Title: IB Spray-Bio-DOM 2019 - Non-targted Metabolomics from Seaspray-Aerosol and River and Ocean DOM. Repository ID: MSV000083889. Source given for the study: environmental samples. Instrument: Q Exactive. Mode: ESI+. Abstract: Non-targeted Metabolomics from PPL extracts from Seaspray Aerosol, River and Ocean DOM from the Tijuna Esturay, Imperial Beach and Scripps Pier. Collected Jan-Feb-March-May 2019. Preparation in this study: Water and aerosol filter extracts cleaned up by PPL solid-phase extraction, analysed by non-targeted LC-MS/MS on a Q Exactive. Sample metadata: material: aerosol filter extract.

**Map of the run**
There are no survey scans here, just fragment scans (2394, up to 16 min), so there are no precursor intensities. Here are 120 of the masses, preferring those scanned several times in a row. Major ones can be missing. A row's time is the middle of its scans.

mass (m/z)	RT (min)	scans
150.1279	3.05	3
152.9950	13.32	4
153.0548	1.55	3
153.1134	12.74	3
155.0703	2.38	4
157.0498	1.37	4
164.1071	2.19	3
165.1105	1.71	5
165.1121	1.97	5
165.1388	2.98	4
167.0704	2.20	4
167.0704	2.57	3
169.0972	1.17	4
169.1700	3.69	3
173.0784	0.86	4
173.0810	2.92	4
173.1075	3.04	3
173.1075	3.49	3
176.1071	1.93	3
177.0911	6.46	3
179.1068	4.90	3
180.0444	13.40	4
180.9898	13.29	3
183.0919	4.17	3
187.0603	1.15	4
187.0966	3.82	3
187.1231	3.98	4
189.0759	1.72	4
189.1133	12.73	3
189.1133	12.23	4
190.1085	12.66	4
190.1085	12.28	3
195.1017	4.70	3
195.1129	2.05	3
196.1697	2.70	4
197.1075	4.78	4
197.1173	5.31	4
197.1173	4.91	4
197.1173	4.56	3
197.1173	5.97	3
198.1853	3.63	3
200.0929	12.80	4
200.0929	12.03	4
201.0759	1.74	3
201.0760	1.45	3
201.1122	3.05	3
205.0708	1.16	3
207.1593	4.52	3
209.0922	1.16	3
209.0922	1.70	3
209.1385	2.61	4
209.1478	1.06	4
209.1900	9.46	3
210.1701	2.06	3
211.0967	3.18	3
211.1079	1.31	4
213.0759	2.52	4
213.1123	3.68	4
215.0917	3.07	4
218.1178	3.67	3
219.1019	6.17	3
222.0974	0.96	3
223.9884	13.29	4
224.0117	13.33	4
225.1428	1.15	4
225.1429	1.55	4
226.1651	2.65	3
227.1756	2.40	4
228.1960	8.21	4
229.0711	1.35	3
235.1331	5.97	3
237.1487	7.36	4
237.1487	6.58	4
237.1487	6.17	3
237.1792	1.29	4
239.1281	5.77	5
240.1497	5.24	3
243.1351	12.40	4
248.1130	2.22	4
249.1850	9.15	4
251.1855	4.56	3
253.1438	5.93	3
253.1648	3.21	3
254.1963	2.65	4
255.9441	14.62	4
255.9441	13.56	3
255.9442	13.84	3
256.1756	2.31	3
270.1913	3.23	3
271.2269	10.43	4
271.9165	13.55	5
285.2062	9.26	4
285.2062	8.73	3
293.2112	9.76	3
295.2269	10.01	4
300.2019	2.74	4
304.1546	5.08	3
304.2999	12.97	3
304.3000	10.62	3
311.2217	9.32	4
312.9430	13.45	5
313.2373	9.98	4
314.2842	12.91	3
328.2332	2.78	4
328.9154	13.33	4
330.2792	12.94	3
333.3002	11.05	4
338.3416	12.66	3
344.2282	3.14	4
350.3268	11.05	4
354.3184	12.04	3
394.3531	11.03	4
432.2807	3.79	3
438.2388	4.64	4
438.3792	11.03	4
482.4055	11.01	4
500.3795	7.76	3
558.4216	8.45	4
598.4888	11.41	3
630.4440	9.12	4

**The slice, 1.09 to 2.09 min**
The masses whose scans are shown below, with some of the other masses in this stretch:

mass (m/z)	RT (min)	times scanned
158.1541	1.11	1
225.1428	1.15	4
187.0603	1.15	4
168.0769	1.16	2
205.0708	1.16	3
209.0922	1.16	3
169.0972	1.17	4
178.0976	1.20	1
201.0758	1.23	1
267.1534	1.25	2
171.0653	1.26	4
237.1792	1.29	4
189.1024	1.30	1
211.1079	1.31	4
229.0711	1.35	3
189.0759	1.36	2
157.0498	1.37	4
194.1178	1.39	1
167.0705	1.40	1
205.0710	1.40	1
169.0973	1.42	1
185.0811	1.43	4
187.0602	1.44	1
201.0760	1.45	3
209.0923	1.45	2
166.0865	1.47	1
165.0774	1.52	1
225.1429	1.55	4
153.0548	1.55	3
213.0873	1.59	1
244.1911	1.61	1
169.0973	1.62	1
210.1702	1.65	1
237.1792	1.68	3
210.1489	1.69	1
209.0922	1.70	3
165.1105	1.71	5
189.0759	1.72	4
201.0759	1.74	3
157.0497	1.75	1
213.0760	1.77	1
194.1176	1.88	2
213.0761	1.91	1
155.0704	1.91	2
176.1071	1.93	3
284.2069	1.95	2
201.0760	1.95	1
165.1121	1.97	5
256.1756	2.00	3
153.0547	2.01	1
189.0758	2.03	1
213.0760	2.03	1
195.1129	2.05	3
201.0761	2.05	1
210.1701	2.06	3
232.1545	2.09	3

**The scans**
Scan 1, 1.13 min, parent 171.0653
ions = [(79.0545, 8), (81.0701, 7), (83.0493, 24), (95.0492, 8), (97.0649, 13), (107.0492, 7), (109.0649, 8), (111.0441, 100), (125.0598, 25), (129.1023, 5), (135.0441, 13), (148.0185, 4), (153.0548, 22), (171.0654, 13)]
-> Composition C8H11O4+; not identified further. (p = 1.00).
Fragment ions: 79.0545: C6H7+ (loss of C2H4O4) | 81.0701: C6H9+ (loss of C2H2O4) | 83.0493: C5H7O+ (loss of C3H4O3) | 95.0492: C6H7O+ (loss of C2H4O3) | 97.0649: C6H9O+ (loss of C2H2O3) | 107.0492: C7H7O+ (loss of CH2O2 + H2O) | 109.0649: C7H9O+ (loss of CH2O3) | 111.0441: C6H7O2+ (loss of C2H4O2) | 125.0598: C7H9O2+ (loss of CH2O2) | 135.0441: C8H7O2+ (loss of 2 H2O) | 153.0548: C8H9O3+ (loss of H2O) | 171.0654: precursor

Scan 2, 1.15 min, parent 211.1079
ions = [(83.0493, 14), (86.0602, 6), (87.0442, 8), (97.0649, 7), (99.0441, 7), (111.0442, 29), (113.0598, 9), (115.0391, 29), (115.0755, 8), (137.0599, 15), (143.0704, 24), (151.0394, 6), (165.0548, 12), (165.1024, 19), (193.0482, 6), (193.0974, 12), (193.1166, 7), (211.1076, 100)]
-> Ion C10H15N2O3+, likely [M+H]+ of C10H14N2O3; structure open. (p = 0.84).
Fragment ions: 83.0493: C5H7O+ | 86.0602: C4H8NO+ | 87.0442: C4H7O2+ | 97.0649: C6H9O+ | 99.0441: C5H7O2+ | 111.0442: C6H7O2+ | 113.0598: C6H9O2+ (loss of C4H6N2O) | 115.0391: C5H7O3+ (loss of C5H8N2) | 115.0755: C6H11O2+ (loss of C4H4N2O) | 137.0599: C8H9O2+ (loss of C2H6N2O) | 143.0704: C7H11O3+ (loss of C3H4N2) | 151.0394: C8H7O3+ (loss of C2H8N2) | 165.0548: C9H9O3+ (loss of CH6N2) | 165.1024: C9H13N2O+ (loss of CH2O2) | 193.0974: C10H13N2O2+ (loss of H2O) | 211.1076: precursor

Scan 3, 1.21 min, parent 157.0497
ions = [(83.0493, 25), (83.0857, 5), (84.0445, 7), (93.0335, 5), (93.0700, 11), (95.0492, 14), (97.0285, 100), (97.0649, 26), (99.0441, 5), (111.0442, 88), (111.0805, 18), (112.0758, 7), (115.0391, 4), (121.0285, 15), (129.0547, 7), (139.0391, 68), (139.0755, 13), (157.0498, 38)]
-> Composition C7H9O4+; not identified further. (p = 1.00).
Fragment ions: 83.0493: C5H7O+ (loss of C2H2O3) | 93.0335: C6H5O+ (loss of CH2O2 + H2O) | 95.0492: C6H7O+ (loss of CH2O3) | 97.0285: C5H5O2+ (loss of C2H4O2) | 99.0441: C5H7O2+ (loss of C2H2O2) | 111.0442: C6H7O2+ (loss of CH2O2) | 115.0391: C5H7O3+ (loss of C2H2O) | 121.0285: C7H5O2+ (loss of 2 H2O) | 129.0547: C6H9O3+ (loss of CO) | 139.0391: C7H7O3+ (loss of H2O) | 157.0498: precursor

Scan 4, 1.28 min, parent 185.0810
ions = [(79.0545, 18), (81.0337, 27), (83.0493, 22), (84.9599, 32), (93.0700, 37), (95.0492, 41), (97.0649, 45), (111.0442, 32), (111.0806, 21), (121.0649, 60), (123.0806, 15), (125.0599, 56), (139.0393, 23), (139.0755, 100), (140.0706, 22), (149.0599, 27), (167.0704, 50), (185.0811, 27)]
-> Ion C9H13O4+, likely [M+H]+ of C9H12O4; structure open. (p = 0.78).
Fragment ions: 79.0545: C6H7+ | 81.0337: C5H5O+ | 83.0493: C5H7O+ | 93.0700: C7H9+ (loss of C2H4O4) | 95.0492: C6H7O+ (loss of C3H6O3) | 97.0649: C6H9O+ (loss of C3H4O3) | 111.0442: C6H7O2+ (loss of C3H6O2) | 111.0806: C7H11O+ (loss of C2H2O3) | 121.0649: C8H9O+ (loss of CH2O2 + H2O) | 125.0599: C7H9O2+ (loss of C2H4O2) | 139.0393: C7H7O3+ (loss of C2H6O) | 139.0755: C8H11O2+ (loss of CH2O2) | 149.0599: C9H9O2+ (loss of 2 H2O) | 167.0704: C9H11O3+ (loss of H2O) | 185.0811: precursor

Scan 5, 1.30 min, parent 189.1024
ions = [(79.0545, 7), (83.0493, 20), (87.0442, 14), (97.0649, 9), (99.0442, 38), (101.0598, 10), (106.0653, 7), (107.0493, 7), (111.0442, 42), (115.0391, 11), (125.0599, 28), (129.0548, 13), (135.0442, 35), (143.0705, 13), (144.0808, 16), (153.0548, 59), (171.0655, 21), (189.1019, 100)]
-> Best ion formula, uncertain: C11H13N2O+. This spectrum alone may not be enough to confirm it. Much of the strong signal is not assigned to this ion.

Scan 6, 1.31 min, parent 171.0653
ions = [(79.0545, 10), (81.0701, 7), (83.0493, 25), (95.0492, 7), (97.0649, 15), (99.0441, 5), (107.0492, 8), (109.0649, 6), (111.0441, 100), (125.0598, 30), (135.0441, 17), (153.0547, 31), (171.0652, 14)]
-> Composition C8H11O4+; not identified further. (p = 1.00).
Fragment ions: 79.0545: C6H7+ (loss of C2H4O4) | 81.0701: C6H9+ (loss of C2H2O4) | 83.0493: C5H7O+ (loss of C3H4O3) | 95.0492: C6H7O+ (loss of C2H4O3) | 97.0649: C6H9O+ (loss of C2H2O3) | 99.0441: C5H7O2+ (loss of C3H4O2) | 107.0492: C7H7O+ (loss of CH2O2 + H2O) | 109.0649: C7H9O+ (loss of CH2O3) | 111.0441: C6H7O2+ (loss of C2H4O2) | 125.0598: C7H9O2+ (loss of CH2O2) | 135.0441: C8H7O2+ (loss of 2 H2O) | 153.0547: C8H9O3+ (loss of H2O) | 171.0652: precursor

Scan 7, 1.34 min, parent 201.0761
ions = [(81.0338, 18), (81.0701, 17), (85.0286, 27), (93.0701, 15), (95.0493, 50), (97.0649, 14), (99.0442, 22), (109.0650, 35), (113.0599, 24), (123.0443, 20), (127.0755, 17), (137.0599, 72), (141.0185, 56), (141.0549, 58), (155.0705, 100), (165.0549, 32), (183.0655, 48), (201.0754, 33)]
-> Composition C9H13O5+; not identified further. (p = 0.98).
Fragment ions: 81.0338: C5H5O+ | 81.0701: C6H9+ | 85.0286: C4H5O2+ | 93.0701: C7H9+ | 95.0493: C6H7O+ | 97.0649: C6H9O+ | 99.0442: C5H7O2+ | 109.0650: C7H9O+ (loss of C2H4O4) | 113.0599: C6H9O2+ (loss of C3H4O3) | 123.0443: C7H7O2+ (loss of C2H6O3) | 127.0755: C7H11O2+ (loss of C2H2O3) | 137.0599: C8H9O2+ (loss of CH2O2 + H2O) | 141.0185: C6H5O4+ (loss of C3H8O) | 141.0549: C7H9O3+ (loss of C2H4O2) | 155.0705: C8H11O3+ (loss of CH2O2) | 165.0549: C9H9O3+ (loss of 2 H2O) | 183.0655: C9H11O4+ (loss of H2O) | 201.0754: precursor

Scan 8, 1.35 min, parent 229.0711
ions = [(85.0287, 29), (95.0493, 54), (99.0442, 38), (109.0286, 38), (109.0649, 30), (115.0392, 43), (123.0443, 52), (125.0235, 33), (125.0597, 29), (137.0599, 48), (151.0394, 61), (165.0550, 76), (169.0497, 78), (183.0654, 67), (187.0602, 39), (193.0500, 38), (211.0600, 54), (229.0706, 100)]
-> Composition C10H13O6+; not identified further. (p = 0.99).
Fragment ions: 85.0287: C4H5O2+ | 95.0493: C6H7O+ | 99.0442: C5H7O2+ | 109.0286: C6H5O2+ | 109.0649: C7H9O+ | 115.0392: C5H7O3+ | 123.0443: C7H7O2+ | 125.0235: C6H5O3+ | 125.0597: C7H9O2+ | 137.0599: C8H9O2+ (loss of C2H4O4) | 151.0394: C8H7O3+ (loss of C2H6O3) | 165.0550: C9H9O3+ (loss of CH2O2 + H2O) | 169.0497: C8H9O4+ (loss of C2H4O2) | 183.0654: C9H11O4+ (loss of CH2O2) | 187.0602: C8H11O5+ (loss of C2H2O) | 193.0500: C10H9O4+ (loss of 2 H2O) | 211.0600: C10H11O5+ (loss of H2O) | 229.0706: precursor

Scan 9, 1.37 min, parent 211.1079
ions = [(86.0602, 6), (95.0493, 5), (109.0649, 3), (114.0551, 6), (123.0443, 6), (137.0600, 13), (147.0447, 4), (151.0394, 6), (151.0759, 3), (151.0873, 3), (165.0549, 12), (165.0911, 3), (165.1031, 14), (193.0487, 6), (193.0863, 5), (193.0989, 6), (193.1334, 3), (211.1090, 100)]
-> Composition C10H15N2O3+; not identified further. (p = 0.99).
Fragment ions: 86.0602: C4H8NO+ | 95.0493: C6H7O+ | 109.0649: C7H9O+ | 114.0551: C5H8NO2+ (loss of C5H7NO) | 123.0443: C7H7O2+ (loss of C3H8N2O) | 137.0600: C8H9O2+ (loss of C2H6N2O) | 147.0447: C9H7O2+ | 151.0394: C8H7O3+ (loss of C2H8N2) | 151.0759: C9H11O2+ (loss of CH4N2O) | 151.0873: C8H11N2O+ (loss of C2H4O2) | 165.0549: C9H9O3+ (loss of CH6N2) | 165.1031: C9H13N2O+ (loss of CH2O2) | 211.1090: precursor

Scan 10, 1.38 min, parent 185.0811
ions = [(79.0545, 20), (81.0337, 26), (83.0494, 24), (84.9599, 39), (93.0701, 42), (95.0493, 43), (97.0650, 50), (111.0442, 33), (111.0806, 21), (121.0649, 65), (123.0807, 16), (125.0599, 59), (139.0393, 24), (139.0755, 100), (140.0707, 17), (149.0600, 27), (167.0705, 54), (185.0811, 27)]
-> Ion C9H13O4+, likely [M+H]+ of C9H12O4; structure open. (p = 0.78).
Fragment ions: 79.0545: C6H7+ | 81.0337: C5H5O+ | 83.0494: C5H7O+ | 93.0701: C7H9+ (loss of C2H4O4) | 95.0493: C6H7O+ (loss of C3H6O3) | 97.0650: C6H9O+ (loss of C3H4O3) | 111.0442: C6H7O2+ (loss of C3H6O2) | 111.0806: C7H11O+ (loss of C2H2O3) | 121.0649: C8H9O+ (loss of CH2O2 + H2O) | 125.0599: C7H9O2+ (loss of C2H4O2) | 139.0393: C7H7O3+ (loss of C2H6O) | 139.0755: C8H11O2+ (loss of CH2O2) | 149.0600: C9H9O2+ (loss of 2 H2O) | 167.0705: C9H11O3+ (loss of H2O) | 185.0811: precursor

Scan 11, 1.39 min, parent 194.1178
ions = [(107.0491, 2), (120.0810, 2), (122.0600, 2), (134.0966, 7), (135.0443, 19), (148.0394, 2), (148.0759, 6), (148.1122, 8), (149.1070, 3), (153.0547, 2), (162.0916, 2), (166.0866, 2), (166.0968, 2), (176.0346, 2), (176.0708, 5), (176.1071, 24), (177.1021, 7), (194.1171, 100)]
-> Composition C11H16NO2+; not identified further. (p = 0.99).
Fragment ions: 107.0491: C7H7O+ (loss of C4H9NO) | 120.0810: C8H10N+ (loss of C3H6O2) | 122.0600: C7H8NO+ (loss of C4H8O) | 134.0966: C9H12N+ (loss of C2H4O2) | 135.0443: C8H7O2+ (loss of C3H9N) | 148.0759: C9H10NO+ (loss of C2H6O) | 148.1122: C10H14N+ (loss of CH2O2) | 162.0916: C10H12NO+ (loss of CH4O) | 166.0866: C9H12NO2+ (loss of C2H4) | 176.1071: C11H14NO+ (loss of H2O) | 194.1171: precursor

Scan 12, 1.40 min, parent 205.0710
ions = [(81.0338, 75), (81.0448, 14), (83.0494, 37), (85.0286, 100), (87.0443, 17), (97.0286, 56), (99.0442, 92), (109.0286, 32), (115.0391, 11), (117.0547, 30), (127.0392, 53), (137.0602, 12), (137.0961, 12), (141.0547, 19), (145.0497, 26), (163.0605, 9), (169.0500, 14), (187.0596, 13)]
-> Composition C8H13O6+; not identified further. (p = 1.00).
Fragment ions: 81.0338: C5H5O+ | 83.0494: C5H7O+ | 85.0286: C4H5O2+ | 87.0443: C4H7O2+ | 97.0286: C5H5O2+ | 99.0442: C5H7O2+ | 109.0286: C6H5O2+ | 115.0391: C5H7O3+ (loss of C3H6O3) | 117.0547: C5H9O3+ (loss of C3H4O3) | 127.0392: C6H7O3+ (loss of C2H6O3) | 141.0547: C7H9O3+ (loss of CH2O2 + H2O) | 145.0497: C6H9O4+ (loss of C2H4O2) | 163.0605: C6H11O5+ (loss of C2H2O) | 169.0500: C8H9O4+ (loss of 2 H2O) | 187.0596: C8H11O5+ (loss of H2O)

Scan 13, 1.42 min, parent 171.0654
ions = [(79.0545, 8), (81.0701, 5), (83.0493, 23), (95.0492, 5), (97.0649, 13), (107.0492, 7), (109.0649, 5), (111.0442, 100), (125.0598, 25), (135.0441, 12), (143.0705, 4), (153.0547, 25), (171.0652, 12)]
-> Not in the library, but it fragments like Papyracillic acid A (C=C1C(C)C(C)(O)OC12OC(=O)C=C2OC) offset by -56.0262 = -C3H4O. Formula C8H10O4, [M+H]+. The formula is firmer than the structure.
Fragment ions: 79.0545: C6H7+ (loss of C2H4O4) | 81.0701: C6H9+ (loss of C2H2O4) | 83.0493: C5H7O+ (loss of C3H4O3) | 95.0492: C6H7O+ (loss of C2H4O3) | 97.0649: C6H9O+ (loss of C2H2O3) | 107.0492: C7H7O+ (loss of CH2O2 + H2O) | 109.0649: C7H9O+ (loss of CH2O3) | 111.0442: C6H7O2+ (loss of C2H4O2) | 125.0598: C7H9O2+ (loss of CH2O2) | 135.0441: C8H7O2+ (loss of 2 H2O) | 153.0547: C8H9O3+ (loss of H2O) | 171.0652: precursor

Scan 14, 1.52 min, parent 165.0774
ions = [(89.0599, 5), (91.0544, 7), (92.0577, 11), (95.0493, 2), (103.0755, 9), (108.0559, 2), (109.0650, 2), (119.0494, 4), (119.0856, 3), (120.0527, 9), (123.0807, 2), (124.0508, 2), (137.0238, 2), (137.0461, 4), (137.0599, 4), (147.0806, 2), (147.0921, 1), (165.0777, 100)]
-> Mass differences fit C2H4 to 137.0461. Fragments with one fitting formula: 137.0599 C8H9O2+, 137.0461 C5H5N4O+, 124.0508 C5H6N3O+, 119.0856 C9H11+, 109.0650 C7H9O+, 108.0559 C5H6N3+, 103.0755 C5H11O2+, 95.0493 C6H7O+, 91.0544 C7H7+, 89.0599 C4H9O2+. Possible markers: 91.0544 (benzyl or tropylium), 89.0599 (polyethylene glycol unit).

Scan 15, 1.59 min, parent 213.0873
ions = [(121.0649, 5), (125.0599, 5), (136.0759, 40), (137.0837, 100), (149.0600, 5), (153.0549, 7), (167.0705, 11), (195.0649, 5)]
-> Formula candidates: C9H13N2O4+ 0.58. The first would be C9H12N2O4 as [M+H]+. Assuming C9H13N2O4+: assigned ions: 153.0549 C8H9O3+, 136.0759 C8H10NO+, 125.0599 C7H9O2+, 121.0649 C8H9O+.

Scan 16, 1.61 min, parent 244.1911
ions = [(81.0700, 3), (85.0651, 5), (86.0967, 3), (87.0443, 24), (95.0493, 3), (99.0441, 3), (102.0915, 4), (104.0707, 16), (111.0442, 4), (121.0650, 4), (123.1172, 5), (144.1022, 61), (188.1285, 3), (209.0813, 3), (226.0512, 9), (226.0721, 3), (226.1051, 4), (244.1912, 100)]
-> Ion C13H26NO3+, likely [M+H]+ of C13H25NO3; structure open. (p = 0.92).
Fragment ions: 81.0700: C6H9+ | 85.0651: C5H9O+ | 86.0967: C5H12N+ | 87.0443: C4H7O2+ | 95.0493: C6H7O+ | 99.0441: C5H7O2+ | 102.0915: C5H12NO+ | 104.0707: C4H10NO2+ | 111.0442: C6H7O2+ | 121.0650: C8H9O+ | 123.1172: C9H15+ | 144.1022: C7H14NO2+ | 188.1285: C9H18NO3+ (loss of C4H8) | 244.1912: precursor
Structure candidates for C13H25NO3 [M+H]+, most likely first: CC(=O)OCCN1C(C)(C)CC(O)CC1(C)C (in silico) 0.13 | CC1(C)CC(O)CC(C)(C)N1CCCC(=O)O 0.06 | not listed 0.81

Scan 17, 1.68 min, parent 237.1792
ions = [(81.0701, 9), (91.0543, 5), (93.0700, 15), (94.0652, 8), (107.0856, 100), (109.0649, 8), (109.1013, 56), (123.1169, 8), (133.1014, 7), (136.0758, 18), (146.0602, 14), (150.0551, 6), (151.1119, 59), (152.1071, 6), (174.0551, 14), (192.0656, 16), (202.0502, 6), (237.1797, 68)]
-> Unknown.

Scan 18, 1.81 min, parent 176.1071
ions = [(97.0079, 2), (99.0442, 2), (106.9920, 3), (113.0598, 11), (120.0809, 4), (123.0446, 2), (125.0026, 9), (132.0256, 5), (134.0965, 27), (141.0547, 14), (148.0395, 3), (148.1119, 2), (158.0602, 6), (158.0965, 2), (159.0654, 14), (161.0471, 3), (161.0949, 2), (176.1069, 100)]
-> Composition C11H14NO+; not identified further.

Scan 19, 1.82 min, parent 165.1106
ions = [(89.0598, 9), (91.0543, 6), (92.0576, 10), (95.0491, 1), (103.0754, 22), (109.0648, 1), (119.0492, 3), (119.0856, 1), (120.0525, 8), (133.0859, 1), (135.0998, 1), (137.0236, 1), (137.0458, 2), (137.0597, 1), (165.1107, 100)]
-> Mass differences fit C2H7N to 120.0525. Fragments with one fitting formula: 103.0754 C5H11O2+, 89.0598 C4H9O2+. Possible markers: 89.0598 (polyethylene glycol unit).

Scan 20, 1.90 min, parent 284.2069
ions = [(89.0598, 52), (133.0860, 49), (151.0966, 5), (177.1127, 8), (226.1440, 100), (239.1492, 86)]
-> Best ion formula, uncertain: C12H30NO6+. (p = 0.52).
Fragment ions: 89.0598: C4H9O2+ | 151.0966: C6H15O4+ | 239.1492: C10H23O6+ (loss of C2H7N)
Structure candidates for C12H26O6 [M+NH4]+, most likely first: 3,6,9,12,15-Pentaoxaheptadecan-1-ol, CCOCCOCCOCCOCCOCCO 0.16 | not listed 0.84

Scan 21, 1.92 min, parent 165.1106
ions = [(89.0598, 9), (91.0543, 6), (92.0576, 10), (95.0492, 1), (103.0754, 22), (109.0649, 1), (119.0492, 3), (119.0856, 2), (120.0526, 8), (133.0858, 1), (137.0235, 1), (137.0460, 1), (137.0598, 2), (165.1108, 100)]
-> Mass differences fit C2H7N to 120.0526. Fragments with one fitting formula: 103.0754 C5H11O2+, 89.0598 C4H9O2+. Possible markers: 89.0598 (polyethylene glycol unit).

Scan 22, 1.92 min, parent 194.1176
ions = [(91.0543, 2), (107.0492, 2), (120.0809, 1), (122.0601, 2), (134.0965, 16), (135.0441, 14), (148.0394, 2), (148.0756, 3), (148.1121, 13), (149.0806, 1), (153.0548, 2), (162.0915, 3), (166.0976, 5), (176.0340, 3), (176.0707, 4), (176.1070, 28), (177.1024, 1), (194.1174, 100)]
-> Composition C11H16NO2+; not identified further. (p = 0.99).
Fragment ions: 91.0543: C7H7+ | 107.0492: C7H7O+ (loss of C4H9NO) | 120.0809: C8H10N+ (loss of C3H6O2) | 122.0601: C7H8NO+ (loss of C4H8O) | 134.0965: C9H12N+ (loss of C2H4O2) | 135.0441: C8H7O2+ (loss of C3H9N) | 148.0756: C9H10NO+ (loss of C2H6O) | 148.1121: C10H14N+ (loss of CH2O2) | 162.0915: C10H12NO+ (loss of CH4O) | 176.1070: C11H14NO+ (loss of H2O) | 194.1174: precursor

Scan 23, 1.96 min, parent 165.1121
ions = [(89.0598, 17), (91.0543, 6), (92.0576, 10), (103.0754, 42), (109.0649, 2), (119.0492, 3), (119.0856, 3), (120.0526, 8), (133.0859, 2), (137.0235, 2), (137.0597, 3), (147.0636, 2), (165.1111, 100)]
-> Tentatively Triethylene glycol monomethyl ether, COCCOCCOCCO or a related isomer (C7H16O4, [M+H]+). (p = 0.50).
Fragment ions: 89.0598: C4H9O2+ (loss of C3H8O2) | 103.0754: C5H11O2+ (loss of C2H6O2) | 165.1111: precursor
Structure candidates for C7H16O4 [M+H]+, most likely first: Triethylene glycol monomethyl ether, COCCOCCOCCO 0.25 | not listed 0.75

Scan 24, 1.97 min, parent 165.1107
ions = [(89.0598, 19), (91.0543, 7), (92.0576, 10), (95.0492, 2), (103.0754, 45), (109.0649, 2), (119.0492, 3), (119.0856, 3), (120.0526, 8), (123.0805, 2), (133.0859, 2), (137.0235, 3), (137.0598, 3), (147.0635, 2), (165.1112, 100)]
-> Mass differences fit C2H7N to 120.0526. Fragments with one fitting formula: 103.0754 C5H11O2+, 89.0598 C4H9O2+. Possible markers: 89.0598 (polyethylene glycol unit).

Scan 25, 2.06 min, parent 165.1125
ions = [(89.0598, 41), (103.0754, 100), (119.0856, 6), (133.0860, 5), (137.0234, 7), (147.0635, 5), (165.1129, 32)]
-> Likely Triethylene glycol monomethyl ether, COCCOCCOCCO (C7H16O4, [M+H]+). (p = 0.72).
Fragment ions: 89.0598: C4H9O2+ (loss of C3H8O2) | 103.0754: C5H11O2+ (*CCOCCOC) | 165.1129: precursor
Structure candidates for C7H16O4 [M+H]+, most likely first: Triethylene glycol monomethyl ether, COCCOCCOCCO 0.72 | not listed 0.28

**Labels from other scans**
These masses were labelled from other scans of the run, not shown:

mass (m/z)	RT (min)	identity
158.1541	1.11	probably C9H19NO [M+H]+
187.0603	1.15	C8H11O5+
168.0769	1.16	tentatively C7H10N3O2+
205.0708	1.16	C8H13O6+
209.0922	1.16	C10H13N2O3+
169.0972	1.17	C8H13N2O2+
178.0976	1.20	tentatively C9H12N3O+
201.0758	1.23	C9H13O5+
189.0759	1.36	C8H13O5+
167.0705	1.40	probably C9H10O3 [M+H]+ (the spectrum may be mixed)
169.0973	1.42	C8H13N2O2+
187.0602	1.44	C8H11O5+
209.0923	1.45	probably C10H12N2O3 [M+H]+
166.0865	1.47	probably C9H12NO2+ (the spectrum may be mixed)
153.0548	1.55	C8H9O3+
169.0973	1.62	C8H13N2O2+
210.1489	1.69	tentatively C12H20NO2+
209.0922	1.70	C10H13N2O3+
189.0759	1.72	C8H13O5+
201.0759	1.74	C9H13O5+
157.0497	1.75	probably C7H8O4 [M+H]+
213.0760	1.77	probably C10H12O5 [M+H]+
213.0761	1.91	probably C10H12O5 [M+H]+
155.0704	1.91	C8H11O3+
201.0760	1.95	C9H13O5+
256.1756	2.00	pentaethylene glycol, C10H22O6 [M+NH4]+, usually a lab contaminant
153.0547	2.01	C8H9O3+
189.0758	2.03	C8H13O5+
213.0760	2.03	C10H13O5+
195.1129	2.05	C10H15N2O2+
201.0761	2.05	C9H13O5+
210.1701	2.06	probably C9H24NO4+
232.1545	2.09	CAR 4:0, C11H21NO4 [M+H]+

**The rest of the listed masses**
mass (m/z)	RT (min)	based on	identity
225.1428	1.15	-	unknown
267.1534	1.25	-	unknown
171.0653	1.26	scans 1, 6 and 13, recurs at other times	probably C8H10O4 [M+H]+ (perhaps background, or a peak's tail)
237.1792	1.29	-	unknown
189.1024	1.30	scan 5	tentatively C11H13N2O+ (the spectrum may be mixed)
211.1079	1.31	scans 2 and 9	probably C10H14N2O3 [M+H]+
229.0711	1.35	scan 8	C10H13O6+
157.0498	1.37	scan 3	C7H9O4+
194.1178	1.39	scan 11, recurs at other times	C11H16NO2+ (perhaps background, or a peak's tail)
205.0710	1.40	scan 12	C8H13O6+
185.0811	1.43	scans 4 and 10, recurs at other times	probably C9H12O4 [M+H]+ (perhaps background, or a peak's tail)
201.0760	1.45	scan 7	C9H13O5+
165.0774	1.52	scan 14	unknown
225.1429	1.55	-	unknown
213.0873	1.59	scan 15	unknown
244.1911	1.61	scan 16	probably C13H25NO3 [M+H]+
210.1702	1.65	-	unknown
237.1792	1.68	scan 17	unknown
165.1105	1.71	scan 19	unknown
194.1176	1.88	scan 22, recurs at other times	C11H16NO2+ (perhaps background, or a peak's tail)
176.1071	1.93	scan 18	probably C11H14NO+
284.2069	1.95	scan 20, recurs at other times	tentatively C12H30NO6+ (perhaps background, or a peak's tail)
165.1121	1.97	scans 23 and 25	likely Triethylene glycol monomethyl ether, C7H16O4 [M+H]+, usually a lab contaminant